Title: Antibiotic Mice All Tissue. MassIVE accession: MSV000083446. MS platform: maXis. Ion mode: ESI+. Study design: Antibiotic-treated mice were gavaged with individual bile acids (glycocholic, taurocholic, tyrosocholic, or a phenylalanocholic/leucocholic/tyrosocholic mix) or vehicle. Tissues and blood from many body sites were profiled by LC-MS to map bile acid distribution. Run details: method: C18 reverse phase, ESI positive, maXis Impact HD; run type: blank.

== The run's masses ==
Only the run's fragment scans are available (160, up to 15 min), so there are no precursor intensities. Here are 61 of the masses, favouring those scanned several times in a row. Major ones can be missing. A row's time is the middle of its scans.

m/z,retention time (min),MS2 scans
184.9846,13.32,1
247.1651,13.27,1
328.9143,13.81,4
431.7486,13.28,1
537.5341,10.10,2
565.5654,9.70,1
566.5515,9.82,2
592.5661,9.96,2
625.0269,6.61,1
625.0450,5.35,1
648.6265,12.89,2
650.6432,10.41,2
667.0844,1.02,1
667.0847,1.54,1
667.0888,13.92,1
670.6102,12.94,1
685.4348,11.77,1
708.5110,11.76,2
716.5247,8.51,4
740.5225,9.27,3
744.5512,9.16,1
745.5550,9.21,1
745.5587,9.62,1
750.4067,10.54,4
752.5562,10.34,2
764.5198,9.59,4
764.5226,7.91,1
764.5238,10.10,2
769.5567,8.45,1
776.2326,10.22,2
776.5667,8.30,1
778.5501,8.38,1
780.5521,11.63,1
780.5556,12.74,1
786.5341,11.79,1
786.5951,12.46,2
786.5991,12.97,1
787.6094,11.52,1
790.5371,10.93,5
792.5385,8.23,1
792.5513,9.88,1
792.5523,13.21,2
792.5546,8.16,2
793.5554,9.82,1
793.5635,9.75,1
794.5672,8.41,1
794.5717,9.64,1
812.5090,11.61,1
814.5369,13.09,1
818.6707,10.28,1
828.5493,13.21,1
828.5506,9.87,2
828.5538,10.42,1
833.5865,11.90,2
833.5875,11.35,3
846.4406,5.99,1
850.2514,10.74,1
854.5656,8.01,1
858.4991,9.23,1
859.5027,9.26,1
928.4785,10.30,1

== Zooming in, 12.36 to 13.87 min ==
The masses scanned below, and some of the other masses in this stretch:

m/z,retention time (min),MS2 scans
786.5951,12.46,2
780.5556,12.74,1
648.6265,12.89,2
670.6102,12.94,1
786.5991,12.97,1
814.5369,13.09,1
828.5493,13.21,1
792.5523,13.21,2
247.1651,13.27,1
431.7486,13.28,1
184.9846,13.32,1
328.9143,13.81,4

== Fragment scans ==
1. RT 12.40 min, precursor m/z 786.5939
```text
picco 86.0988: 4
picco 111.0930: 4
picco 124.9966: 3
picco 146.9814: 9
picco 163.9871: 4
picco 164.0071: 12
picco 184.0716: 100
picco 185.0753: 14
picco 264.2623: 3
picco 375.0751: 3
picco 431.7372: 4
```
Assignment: Best ion formula, uncertain: C44H85NO8P+. A better scan would help confirm this. Confidence 0.73.

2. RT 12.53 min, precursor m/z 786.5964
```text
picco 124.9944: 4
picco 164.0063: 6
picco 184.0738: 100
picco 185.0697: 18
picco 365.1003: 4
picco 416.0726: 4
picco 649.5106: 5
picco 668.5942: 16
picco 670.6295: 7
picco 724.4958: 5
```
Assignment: PC 36:2, C44H84NO8P, [M+H]+; phosphatidylcholine by its class-specific fragments. Only the total of carbons and double bonds is known.
Fragment ions:
- 649.5106 C36H74O7P+

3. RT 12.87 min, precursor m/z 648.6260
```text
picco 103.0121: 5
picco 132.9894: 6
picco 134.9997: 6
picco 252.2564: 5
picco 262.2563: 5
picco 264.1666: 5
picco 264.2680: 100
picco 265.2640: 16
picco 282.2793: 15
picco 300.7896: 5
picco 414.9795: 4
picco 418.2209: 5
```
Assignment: Cer 18:1;O2/24:1, C42H81NO3, [M+H]+; ceramide by its class-specific fragments. Double-bond positions are not determined.
Fragment ions:
- 282.2793 C18H36NO+
- 264.2680 C18H34N+

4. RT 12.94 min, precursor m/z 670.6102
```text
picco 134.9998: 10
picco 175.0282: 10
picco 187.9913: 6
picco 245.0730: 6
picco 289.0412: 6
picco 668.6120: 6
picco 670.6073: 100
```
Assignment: Elutes with scan 3, and the two masses fit one molecule, C42H81NO3, as [M+H]+ there and [M+Na]+ here. That would make the ion C42H81NNaO3+.

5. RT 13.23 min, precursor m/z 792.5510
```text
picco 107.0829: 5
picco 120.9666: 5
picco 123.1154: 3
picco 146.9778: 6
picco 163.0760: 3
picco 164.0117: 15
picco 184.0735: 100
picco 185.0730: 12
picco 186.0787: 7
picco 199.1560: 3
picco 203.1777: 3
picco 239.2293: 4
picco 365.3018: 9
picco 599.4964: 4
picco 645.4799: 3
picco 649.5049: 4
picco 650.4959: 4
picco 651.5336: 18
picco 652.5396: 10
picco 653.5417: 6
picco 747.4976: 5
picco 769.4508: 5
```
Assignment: Ion formula C45H79NO8P+; adduct and structure open. Confidence 0.96. Likely class: Glycerophospholipids. A better scan would help confirm this.
Fragment ions:
- 747.4976 C43H72O8P+ (C2H7N lost)
- 652.5396 C39H75NO4P+
- 651.5336 C43H71O4+
- 365.3018 C23H41O3+

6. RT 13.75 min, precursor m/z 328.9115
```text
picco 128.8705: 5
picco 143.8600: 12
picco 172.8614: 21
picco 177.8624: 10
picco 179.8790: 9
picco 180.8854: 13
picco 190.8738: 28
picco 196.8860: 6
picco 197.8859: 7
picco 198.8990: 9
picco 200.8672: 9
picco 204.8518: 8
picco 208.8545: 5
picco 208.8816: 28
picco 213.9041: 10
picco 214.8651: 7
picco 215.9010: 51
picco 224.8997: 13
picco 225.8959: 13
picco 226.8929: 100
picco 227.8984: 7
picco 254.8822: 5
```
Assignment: Reads as inorganic or metal-containing ion. Confidence 0.80.

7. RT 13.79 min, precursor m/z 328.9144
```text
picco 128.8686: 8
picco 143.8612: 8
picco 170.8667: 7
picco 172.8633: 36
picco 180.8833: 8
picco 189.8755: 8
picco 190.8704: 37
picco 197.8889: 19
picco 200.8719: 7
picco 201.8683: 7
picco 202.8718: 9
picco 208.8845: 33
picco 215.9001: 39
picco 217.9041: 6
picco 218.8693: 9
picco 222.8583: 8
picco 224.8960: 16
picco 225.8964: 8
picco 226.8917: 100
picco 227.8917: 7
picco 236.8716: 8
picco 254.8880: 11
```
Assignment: Reads as inorganic or metal-containing ion. Confidence 0.80.

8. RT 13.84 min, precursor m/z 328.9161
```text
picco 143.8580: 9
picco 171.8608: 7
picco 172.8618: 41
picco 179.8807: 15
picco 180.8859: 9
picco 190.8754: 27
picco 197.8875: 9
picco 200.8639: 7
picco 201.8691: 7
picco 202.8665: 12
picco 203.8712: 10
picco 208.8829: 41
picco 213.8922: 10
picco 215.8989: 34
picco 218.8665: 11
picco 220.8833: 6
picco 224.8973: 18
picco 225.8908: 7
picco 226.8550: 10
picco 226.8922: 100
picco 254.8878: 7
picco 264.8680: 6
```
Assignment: Reads as inorganic or metal-containing ion. Confidence 0.80.

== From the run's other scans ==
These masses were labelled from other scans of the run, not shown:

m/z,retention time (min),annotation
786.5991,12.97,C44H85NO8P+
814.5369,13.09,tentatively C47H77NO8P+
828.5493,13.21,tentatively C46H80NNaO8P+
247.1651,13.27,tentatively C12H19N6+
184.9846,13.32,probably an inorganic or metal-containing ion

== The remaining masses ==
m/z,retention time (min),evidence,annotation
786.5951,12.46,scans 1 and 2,"PC 36:2, C44H84NO8P [M+H]+"
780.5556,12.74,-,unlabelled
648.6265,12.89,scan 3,"Cer 18:1;O2/24:1, C42H81NO3 [M+H]+"
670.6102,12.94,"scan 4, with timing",probably [M+Na]+ of the molecule that gives 648.6265 (Cer 18:1;O2/24:1)
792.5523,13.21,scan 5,probably C45H79NO8P+
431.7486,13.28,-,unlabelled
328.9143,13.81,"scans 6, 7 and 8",probably an inorganic or metal-containing ion

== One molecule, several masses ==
- At 12.89 min, 2 masses probably come from one molecule, Cer 18:1;O2/24:1 (C42H81NO3): 648.6265 [M+H]+ and 670.6102 [M+Na]+.